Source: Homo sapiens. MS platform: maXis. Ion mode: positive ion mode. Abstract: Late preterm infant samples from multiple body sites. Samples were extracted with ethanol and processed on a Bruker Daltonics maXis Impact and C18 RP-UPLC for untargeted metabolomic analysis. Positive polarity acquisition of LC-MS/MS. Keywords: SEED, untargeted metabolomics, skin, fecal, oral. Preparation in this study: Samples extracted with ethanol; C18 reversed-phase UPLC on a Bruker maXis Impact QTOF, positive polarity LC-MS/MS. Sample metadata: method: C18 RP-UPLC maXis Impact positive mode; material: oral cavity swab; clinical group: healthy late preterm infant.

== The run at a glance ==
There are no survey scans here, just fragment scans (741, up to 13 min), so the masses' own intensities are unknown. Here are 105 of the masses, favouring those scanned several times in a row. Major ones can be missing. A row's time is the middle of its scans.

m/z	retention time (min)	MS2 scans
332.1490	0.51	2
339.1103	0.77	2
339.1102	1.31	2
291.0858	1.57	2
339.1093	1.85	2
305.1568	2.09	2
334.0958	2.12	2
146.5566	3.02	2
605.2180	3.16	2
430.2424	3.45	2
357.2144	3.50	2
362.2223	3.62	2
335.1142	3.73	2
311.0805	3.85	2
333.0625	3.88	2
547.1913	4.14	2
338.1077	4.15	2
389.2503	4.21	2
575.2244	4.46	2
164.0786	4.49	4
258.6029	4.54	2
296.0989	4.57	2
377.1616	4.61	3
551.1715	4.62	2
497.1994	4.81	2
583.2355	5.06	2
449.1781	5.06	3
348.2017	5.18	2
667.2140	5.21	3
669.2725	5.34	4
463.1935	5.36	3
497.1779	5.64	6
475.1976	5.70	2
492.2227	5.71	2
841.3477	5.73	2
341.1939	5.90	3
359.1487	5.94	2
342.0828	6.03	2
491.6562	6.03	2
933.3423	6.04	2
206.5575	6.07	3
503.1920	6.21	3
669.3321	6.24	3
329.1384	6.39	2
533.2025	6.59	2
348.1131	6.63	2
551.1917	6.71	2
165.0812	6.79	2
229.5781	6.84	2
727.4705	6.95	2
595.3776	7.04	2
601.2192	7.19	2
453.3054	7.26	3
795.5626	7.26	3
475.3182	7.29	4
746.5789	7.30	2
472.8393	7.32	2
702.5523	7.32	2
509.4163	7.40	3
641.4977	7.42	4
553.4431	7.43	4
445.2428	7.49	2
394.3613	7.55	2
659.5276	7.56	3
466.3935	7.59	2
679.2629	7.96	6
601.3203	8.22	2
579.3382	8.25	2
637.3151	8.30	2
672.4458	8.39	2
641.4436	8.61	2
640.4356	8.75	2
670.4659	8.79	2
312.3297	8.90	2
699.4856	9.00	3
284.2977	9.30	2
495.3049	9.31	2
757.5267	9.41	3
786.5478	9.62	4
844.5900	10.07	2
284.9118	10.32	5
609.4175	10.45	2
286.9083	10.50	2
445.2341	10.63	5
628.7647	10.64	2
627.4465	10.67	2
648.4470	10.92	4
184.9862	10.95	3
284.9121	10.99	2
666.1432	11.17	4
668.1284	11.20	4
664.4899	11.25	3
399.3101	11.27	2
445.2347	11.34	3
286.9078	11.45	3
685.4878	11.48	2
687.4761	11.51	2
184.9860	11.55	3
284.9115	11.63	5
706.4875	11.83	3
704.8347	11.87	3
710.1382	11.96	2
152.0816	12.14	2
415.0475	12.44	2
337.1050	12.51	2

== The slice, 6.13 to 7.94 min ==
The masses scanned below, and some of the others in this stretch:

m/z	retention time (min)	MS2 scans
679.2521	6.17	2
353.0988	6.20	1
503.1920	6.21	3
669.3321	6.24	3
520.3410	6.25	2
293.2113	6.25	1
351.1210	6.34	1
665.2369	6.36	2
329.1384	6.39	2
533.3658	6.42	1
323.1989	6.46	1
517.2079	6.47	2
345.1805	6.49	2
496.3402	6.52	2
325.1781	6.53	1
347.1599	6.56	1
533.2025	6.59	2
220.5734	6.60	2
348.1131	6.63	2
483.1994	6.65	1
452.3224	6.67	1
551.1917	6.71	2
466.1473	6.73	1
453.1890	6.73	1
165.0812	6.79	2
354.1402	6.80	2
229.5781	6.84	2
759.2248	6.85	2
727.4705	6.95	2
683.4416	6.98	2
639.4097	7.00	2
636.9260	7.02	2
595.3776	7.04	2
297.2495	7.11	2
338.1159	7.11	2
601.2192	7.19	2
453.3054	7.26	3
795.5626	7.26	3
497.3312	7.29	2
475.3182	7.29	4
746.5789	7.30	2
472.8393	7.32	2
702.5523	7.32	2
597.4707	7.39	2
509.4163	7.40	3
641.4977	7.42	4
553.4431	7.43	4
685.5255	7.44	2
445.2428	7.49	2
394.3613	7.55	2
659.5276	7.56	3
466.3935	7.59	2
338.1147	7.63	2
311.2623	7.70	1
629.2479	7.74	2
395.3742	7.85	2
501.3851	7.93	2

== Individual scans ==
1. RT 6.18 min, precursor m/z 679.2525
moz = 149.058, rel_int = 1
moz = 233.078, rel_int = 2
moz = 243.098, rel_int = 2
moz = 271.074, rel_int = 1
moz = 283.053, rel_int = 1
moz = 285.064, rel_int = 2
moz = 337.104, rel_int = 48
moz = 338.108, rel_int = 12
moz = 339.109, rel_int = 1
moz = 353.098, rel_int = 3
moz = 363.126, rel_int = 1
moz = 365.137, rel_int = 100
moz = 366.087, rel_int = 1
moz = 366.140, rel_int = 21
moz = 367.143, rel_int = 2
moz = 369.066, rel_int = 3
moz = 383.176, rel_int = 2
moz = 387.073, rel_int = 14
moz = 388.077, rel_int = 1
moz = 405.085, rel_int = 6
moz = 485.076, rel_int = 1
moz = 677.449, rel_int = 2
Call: Tentative composition C38H40NaO10+. This ion alone may not settle the call. Confidence 0.74.
Fragment ions:
387.073 = C19H15O9+

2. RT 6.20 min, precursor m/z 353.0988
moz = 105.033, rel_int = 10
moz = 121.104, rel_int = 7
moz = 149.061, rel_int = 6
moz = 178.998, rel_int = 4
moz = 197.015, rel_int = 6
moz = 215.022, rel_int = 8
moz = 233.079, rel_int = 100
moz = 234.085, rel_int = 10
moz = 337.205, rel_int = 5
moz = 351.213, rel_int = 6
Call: Likely formula C18H18O6 ([M+Na]+, ion C18H18NaO6+). This scan alone may not settle the call. Confidence 0.84.
Ranked candidates for C18H18O6 [M+Na]+:
O=C(OCCOCCOC(=O)c1ccccc1O)c1ccccc1 (in silico), p=18%
other, p=82%
Fragment ions:
105.033 = C7H5O+
149.061 = C9H9O2+

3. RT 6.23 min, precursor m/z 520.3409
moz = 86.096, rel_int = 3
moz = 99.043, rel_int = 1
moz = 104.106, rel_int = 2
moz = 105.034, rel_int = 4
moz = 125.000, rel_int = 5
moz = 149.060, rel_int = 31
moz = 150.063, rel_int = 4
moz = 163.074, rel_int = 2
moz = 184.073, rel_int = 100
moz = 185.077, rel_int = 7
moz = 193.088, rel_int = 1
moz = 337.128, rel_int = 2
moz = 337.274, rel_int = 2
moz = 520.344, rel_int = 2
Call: Likely the lipid LPC 18:2 (C26H50NO7P, [M+H]+). Confidence 0.81.
Fragment ions:
105.034 = C7H5O+
125.000 = C2H6O4P+
149.060 = C9H9O2+
520.344 = precursor

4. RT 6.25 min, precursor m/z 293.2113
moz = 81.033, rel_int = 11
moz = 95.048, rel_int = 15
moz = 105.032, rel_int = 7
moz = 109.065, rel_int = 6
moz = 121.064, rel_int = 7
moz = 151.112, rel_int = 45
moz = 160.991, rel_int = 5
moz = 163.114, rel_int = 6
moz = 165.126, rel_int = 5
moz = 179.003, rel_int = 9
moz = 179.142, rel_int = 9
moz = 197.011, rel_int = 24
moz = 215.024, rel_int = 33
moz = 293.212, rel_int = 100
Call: Ion formula C18H29O3+; adduct and structure open. This scan alone may not settle the call. Confidence 0.97.
Ranked candidates for C18H28O3 [M+H]+:
FA 18:4+1O, CCC=CCC1C(=O)C=CC1CCCCCCCC(=O)O, p=6%
8-[5-[(E)-hex-1-enyl]furan-2-yl]octanoic acid, CCCCC=Cc1ccc(CCCCCCCC(=O)O)o1, p=5%
other, p=89%
Fragment ions:
81.033 = C5H5O+
95.048 = C6H7O+
105.032 = C7H5O+
109.065 = C7H9O+
121.064 = C8H9O+
151.112 = C10H15O+
165.126 = C11H17O+
179.142 = C12H19O+
293.212 = precursor

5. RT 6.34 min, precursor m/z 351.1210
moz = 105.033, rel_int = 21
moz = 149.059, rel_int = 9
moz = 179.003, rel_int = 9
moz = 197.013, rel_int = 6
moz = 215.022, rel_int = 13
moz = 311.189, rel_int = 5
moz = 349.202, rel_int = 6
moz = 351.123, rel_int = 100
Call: Tentative composition C19H20NaO5+.

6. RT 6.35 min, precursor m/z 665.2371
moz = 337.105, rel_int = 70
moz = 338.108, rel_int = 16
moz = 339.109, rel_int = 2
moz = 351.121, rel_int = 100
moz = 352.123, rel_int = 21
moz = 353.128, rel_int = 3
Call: Formula candidates: C39H37O10+ 0.16. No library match.

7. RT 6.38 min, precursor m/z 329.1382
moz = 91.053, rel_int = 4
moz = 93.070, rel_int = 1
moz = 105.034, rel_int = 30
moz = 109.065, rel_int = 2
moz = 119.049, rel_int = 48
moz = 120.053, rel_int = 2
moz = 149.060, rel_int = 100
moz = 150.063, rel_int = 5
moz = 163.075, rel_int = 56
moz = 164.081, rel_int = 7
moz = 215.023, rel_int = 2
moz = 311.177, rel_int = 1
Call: [M+H]+ of C19H20O5; best candidate, uncertain: 2-(2-benzoyloxyethoxy)ethyl 4-methylbenzoate, Cc1ccc(C(=O)OCCOCCOC(=O)c2ccccc2)cc1. Confidence 0.62.
Ranked candidates for C19H20O5 [M+H]+:
2-(2-benzoyloxyethoxy)ethyl 4-methylbenzoate, Cc1ccc(C(=O)OCCOCCOC(=O)c2ccccc2)cc1, p=62%
other, p=38%
Fragment ions:
91.053 = C7H7+
105.034 = C7H5O+
119.049 = C8H7O+
149.060 = C9H9O2+
163.075 = C10H11O2+

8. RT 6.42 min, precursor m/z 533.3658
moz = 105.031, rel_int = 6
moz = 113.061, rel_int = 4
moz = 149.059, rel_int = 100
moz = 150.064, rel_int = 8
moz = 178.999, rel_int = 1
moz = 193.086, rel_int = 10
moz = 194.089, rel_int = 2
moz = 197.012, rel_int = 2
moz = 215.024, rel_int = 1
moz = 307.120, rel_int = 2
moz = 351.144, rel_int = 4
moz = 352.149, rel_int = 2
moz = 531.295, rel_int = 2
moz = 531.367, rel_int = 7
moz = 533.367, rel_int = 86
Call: Tentative composition C26H54NaO9+. This ion alone may not settle the call. Confidence 0.62.
Fragment ions:
149.059 = C9H9O2+
193.086 = C11H13O3+
533.367 = precursor

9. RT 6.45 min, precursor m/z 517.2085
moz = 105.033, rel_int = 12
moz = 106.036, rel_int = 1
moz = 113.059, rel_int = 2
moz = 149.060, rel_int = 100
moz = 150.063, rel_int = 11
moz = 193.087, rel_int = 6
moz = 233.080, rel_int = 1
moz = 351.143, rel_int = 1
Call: Tentative composition C27H33O10+. Confidence 0.90.
Fragment ions:
105.033 = C7H5O+
149.060 = C9H9O2+
193.087 = C11H13O3+

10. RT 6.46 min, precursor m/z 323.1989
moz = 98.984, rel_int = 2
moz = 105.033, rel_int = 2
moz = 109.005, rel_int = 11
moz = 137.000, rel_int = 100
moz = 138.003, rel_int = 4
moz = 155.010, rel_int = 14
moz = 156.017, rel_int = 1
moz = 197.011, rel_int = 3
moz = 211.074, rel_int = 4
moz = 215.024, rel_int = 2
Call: [M+H]+ of C15H31O5P, probably butyl 3-dibutoxyphosphorylpropanoate, CCCCOC(=O)CCP(=O)(OCCCC)OCCCC. Confidence 0.72.
Ranked candidates for C15H31O5P [M+H]+:
butyl 3-dibutoxyphosphorylpropanoate, CCCCOC(=O)CCP(=O)(OCCCC)OCCCC, p=72%
other, p=28%
Fragment ions:
109.005 = C2H6O3P+
137.000 = C3H6O4P+
155.010 = C3H8O5P+

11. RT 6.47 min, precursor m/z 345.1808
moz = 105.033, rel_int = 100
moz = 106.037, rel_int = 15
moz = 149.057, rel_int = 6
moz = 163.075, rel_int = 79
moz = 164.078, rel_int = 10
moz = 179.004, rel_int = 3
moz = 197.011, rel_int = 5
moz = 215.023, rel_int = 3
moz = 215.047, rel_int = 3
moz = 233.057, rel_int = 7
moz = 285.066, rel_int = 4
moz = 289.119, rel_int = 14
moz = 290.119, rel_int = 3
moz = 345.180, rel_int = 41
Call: Comes out with scan 10, and the two masses fit one molecule, C15H31O5P, as [M+H]+ there and [M+Na]+ here. So this ion is probably C15H31NaO5P+.
Ranked candidates for C15H31O5P [M+Na]+:
butyl 3-dibutoxyphosphorylpropanoate, CCCCOC(=O)CCP(=O)(OCCCC)OCCCC, p=33%
butyl 2-dibutoxyphosphorylpropanoate, CCCCOC(=O)C(C)P(=O)(OCCCC)OCCCC, p=5%
other, p=62%
Fragment ions:
105.033 = C7H5O+
163.075 = C10H11O2+
233.057 = C7H15NaO5P+
289.119 = C11H23NaO5P+
345.180 = precursor

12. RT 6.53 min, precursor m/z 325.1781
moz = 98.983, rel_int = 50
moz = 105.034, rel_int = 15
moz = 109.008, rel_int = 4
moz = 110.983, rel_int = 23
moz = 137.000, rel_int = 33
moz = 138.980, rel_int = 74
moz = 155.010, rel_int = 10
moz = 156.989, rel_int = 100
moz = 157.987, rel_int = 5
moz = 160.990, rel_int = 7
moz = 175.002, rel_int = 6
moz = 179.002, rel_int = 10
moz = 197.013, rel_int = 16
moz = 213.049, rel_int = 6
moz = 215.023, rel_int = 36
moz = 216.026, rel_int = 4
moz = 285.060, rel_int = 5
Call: Likely formula C14H29O6P ([M+H]+, ion C14H30O6P+). Confidence 0.76.
Ranked candidates for C14H29O6P [M+H]+:
CCCCOC(=O)COP(=O)(OCCCC)OCCCC (in silico), p=10%
other, p=90%
Fragment ions:
98.983 = H4O4P+
105.034 = C7H5O+
110.983 = CH4O4P+
137.000 = C3H6O4P+
138.980 = C2H4O5P+
156.989 = C2H6O6P+
213.049 = C6H14O6P+

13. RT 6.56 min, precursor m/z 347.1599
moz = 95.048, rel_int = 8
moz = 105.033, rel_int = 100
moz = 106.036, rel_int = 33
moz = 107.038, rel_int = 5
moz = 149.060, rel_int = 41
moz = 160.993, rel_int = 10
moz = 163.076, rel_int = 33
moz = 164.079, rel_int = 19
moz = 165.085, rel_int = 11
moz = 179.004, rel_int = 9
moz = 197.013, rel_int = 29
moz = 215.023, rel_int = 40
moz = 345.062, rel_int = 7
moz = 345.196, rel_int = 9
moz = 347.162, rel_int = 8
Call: Appears at about the same time as scan 12, and together they fit one molecule, C14H29O6P, as [M+H]+ there and [M+Na]+ here. That would make the ion C14H29NaO6P+.
Fragment ions:
105.033 = C7H5O+
149.060 = C9H9O2+
163.076 = C10H11O2+

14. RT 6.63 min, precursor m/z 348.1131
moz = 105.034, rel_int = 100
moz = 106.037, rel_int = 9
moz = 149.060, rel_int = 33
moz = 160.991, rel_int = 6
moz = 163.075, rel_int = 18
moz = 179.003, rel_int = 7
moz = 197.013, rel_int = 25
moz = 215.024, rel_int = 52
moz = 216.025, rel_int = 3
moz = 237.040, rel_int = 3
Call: No formula scored well. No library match.

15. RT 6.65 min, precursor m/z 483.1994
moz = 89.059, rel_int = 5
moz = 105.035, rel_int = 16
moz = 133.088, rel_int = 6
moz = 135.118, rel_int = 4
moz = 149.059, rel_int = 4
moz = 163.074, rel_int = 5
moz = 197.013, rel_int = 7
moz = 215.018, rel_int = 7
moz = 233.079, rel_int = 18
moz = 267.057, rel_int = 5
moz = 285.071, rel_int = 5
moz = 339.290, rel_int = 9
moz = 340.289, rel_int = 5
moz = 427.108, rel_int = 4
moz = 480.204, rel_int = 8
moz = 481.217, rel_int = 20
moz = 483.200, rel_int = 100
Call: Small ions: 135.118 C10H15+, 89.059 C4H9O2+. Often a marker: 89.059 (polyethylene glycol unit); isomers are possible. No formula scored well. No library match.

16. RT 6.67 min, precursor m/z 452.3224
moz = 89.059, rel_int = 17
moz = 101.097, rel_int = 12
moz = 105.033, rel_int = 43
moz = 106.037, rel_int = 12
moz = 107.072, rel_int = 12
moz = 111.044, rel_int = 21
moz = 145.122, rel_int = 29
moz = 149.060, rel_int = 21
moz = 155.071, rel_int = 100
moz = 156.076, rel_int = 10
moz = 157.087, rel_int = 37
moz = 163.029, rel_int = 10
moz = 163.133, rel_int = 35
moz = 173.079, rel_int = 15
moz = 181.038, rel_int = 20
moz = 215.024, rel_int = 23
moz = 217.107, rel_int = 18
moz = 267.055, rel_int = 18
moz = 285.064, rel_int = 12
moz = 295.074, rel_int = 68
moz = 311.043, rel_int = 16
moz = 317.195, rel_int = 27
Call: [M+NH4]+ of C22H42O8; best candidate, uncertain: Bis[2-(2-butoxyethoxy)ethyl] hexandioate, CCCCOCCOCCOC(=O)CCCCC(=O)OCCOCCOCCCC. Confidence 0.64.
Ranked candidates for C22H42O8 [M+NH4]+:
Bis[2-(2-butoxyethoxy)ethyl] hexandioate, CCCCOCCOCCOC(=O)CCCCC(=O)OCCOCCOCCCC, p=64%
bis[2-[2-(2-methylpropoxy)ethoxy]ethyl] hexanedioate, CC(C)COCCOCCOC(=O)CCCCC(=O)OCCOCCOCC(C)C, p=5%
other, p=31%
Fragment ions:
89.059 = C4H9O2+
101.097 = C6H13O+
105.033 = C7H5O+
111.044 = C6H7O2+
145.122 = C8H17O2+
149.060 = C9H9O2+
155.071 = C8H11O3+
157.087 = C8H13O3+
163.133 = C8H19O3+
173.079 = C8H13O4+
217.107 = C10H17O5+

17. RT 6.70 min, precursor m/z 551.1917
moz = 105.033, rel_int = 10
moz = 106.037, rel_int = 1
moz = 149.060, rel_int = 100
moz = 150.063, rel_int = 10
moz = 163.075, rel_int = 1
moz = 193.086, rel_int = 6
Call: Ion formula C30H31O10+; adduct and structure open. This scan alone may not settle the call. Confidence 0.95.
Fragment ions:
105.033 = C7H5O+
149.060 = C9H9O2+
193.086 = C11H13O3+

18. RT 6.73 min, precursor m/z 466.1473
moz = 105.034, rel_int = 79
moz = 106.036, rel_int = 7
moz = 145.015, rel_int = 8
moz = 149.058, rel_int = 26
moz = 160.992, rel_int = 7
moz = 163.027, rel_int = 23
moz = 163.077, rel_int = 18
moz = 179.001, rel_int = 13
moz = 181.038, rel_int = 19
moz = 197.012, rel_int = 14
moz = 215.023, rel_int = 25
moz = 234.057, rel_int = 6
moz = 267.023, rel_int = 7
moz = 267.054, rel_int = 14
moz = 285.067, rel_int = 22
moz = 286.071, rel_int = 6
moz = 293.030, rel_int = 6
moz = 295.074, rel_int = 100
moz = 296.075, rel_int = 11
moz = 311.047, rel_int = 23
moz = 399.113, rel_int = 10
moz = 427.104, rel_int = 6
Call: Formula candidates: C20H24N3O10+ 0.23. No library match.

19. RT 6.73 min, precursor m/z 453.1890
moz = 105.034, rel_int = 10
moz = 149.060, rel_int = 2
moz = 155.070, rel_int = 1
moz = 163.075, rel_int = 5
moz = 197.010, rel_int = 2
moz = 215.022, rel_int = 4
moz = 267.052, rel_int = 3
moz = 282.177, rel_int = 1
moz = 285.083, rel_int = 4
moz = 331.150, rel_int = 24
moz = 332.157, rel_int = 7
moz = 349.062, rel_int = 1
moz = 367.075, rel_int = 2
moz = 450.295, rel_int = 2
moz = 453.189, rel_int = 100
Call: Likely formula C24H30O7 ([M+Na]+, ion C24H30NaO7+). Confidence 0.70.
Ranked candidates for C24H30O7 [M+Na]+:
CC(COCCOCCOCC(C)OC(=O)c1ccccc1)OC(=O)c1ccccc1, p=26%
O=C(OCCCOCCOCCOCCCOC(=O)c1ccccc1)c1ccccc1 (in silico), p=3%
other, p=71%
Fragment ions:
105.034 = C7H5O+
149.060 = C9H9O2+
155.070 = C8H11O3+
163.075 = C10H11O2+
267.052 = C12H11O7+
367.075 = C18H16NaO7+
453.189 = precursor

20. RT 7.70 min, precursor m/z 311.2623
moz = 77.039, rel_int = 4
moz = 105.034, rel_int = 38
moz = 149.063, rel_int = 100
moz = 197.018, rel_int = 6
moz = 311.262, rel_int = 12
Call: Tentative composition C19H35O3+. This ion alone may not settle the call. Some main peaks are unassigned, so the spectrum may be mixed.

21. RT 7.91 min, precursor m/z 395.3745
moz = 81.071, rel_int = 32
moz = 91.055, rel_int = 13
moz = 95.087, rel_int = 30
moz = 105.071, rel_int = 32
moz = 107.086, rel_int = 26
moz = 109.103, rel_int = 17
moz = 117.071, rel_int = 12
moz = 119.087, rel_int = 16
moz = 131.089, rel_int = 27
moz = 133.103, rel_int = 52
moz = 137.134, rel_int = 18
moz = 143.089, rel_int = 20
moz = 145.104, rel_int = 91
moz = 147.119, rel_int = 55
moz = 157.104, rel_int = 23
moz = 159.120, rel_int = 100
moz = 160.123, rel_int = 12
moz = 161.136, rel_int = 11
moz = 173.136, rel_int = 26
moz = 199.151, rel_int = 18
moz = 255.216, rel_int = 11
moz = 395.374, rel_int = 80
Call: Small ions: 137.134 C10H17+, 107.086 C8H11+, 81.071 C6H9+. No formula scored well. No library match.

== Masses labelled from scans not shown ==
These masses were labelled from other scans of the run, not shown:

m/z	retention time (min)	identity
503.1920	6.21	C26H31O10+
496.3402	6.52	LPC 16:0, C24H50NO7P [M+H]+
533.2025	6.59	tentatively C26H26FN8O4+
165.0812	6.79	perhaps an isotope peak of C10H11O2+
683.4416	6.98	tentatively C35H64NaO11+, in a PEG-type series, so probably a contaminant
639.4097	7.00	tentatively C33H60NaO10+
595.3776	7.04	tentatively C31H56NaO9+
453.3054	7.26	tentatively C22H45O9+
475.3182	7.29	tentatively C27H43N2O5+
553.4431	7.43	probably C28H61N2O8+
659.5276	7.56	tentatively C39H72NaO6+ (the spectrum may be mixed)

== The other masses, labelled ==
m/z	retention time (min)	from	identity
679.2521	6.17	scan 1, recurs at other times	tentatively C38H40NaO10+ (perhaps background, or a peak's tail)
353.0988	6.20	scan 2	probably C18H18O6 [M+Na]+
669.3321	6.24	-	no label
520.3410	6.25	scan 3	likely LPC 18:2, C26H50NO7P [M+H]+
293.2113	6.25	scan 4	probably C18H29O3+
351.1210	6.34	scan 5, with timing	probably [M+Na]+ of the molecule that gives 329.1384 (tentatively 2-(2-benzoyloxyethoxy)ethyl 4-methylbenzoate), usually a lab contaminant
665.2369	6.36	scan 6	no label
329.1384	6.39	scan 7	tentatively 2-(2-benzoyloxyethoxy)ethyl 4-methylbenzoate, C19H20O5 [M+H]+, usually a lab contaminant
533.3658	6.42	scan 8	tentatively C26H54NaO9+
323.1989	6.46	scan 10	likely butyl 3-dibutoxyphosphorylpropanoate, C15H31O5P [M+H]+, usually a lab contaminant
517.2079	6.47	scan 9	tentatively C27H33O10+
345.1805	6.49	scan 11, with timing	probably [M+Na]+ of the molecule that gives 323.1989 (likely butyl 3-dibutoxyphosphorylpropanoate), usually a lab contaminant
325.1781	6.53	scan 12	probably C14H29O6P [M+H]+
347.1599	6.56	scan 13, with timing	probably [M+Na]+ of the molecule that gives 325.1781 (C14H29O6P)
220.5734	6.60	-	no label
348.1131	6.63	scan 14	no label
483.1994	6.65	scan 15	no label
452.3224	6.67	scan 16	tentatively Bis[2-(2-butoxyethoxy)ethyl] hexandioate, C22H42O8 [M+NH4]+, usually a lab contaminant
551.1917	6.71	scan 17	probably C30H31O10+
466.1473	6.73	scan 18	no label
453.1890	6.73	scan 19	probably C24H30O7 [M+Na]+
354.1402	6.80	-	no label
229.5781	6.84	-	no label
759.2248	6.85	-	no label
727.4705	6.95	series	likely a PEG-type polymer or detergent, in a series 44.026 Da apart in neutral mass
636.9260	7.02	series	likely a PEG-type polymer or detergent, in a series 44.026 Da apart in neutral mass
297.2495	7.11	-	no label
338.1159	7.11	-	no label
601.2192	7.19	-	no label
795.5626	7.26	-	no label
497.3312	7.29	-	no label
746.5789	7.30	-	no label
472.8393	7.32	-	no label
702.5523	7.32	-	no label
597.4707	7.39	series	likely a PEG-type polymer or detergent, in a series 44.026 Da apart in neutral mass
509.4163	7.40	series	likely a PEG-type polymer or detergent, in a series 44.026 Da apart in neutral mass
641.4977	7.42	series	likely a PEG-type polymer or detergent, in a series 44.026 Da apart in neutral mass
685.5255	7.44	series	likely a PEG-type polymer or detergent, in a series 44.026 Da apart in neutral mass
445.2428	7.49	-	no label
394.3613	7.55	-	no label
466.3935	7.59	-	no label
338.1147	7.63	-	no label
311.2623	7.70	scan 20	tentatively C19H35O3+ (the spectrum may be mixed)
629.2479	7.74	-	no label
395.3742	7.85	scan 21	no label
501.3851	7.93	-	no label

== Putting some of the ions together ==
- At 6.39 min, 2 masses probably come from one molecule, tentatively 2-(2-benzoyloxyethoxy)ethyl 4-methylbenzoate (C19H20O5), usually a lab contaminant: 329.1384 [M+H]+ and 351.1210 [M+Na]+.
- At 6.46 min, 2 masses probably come from one molecule, likely butyl 3-dibutoxyphosphorylpropanoate (C15H31O5P), usually a lab contaminant: 323.1989 [M+H]+ and 345.1805 [M+Na]+.
- At 6.53 min, 2 masses probably come from one molecule, C14H29O6P: 325.1781 [M+H]+ and 347.1599 [M+Na]+.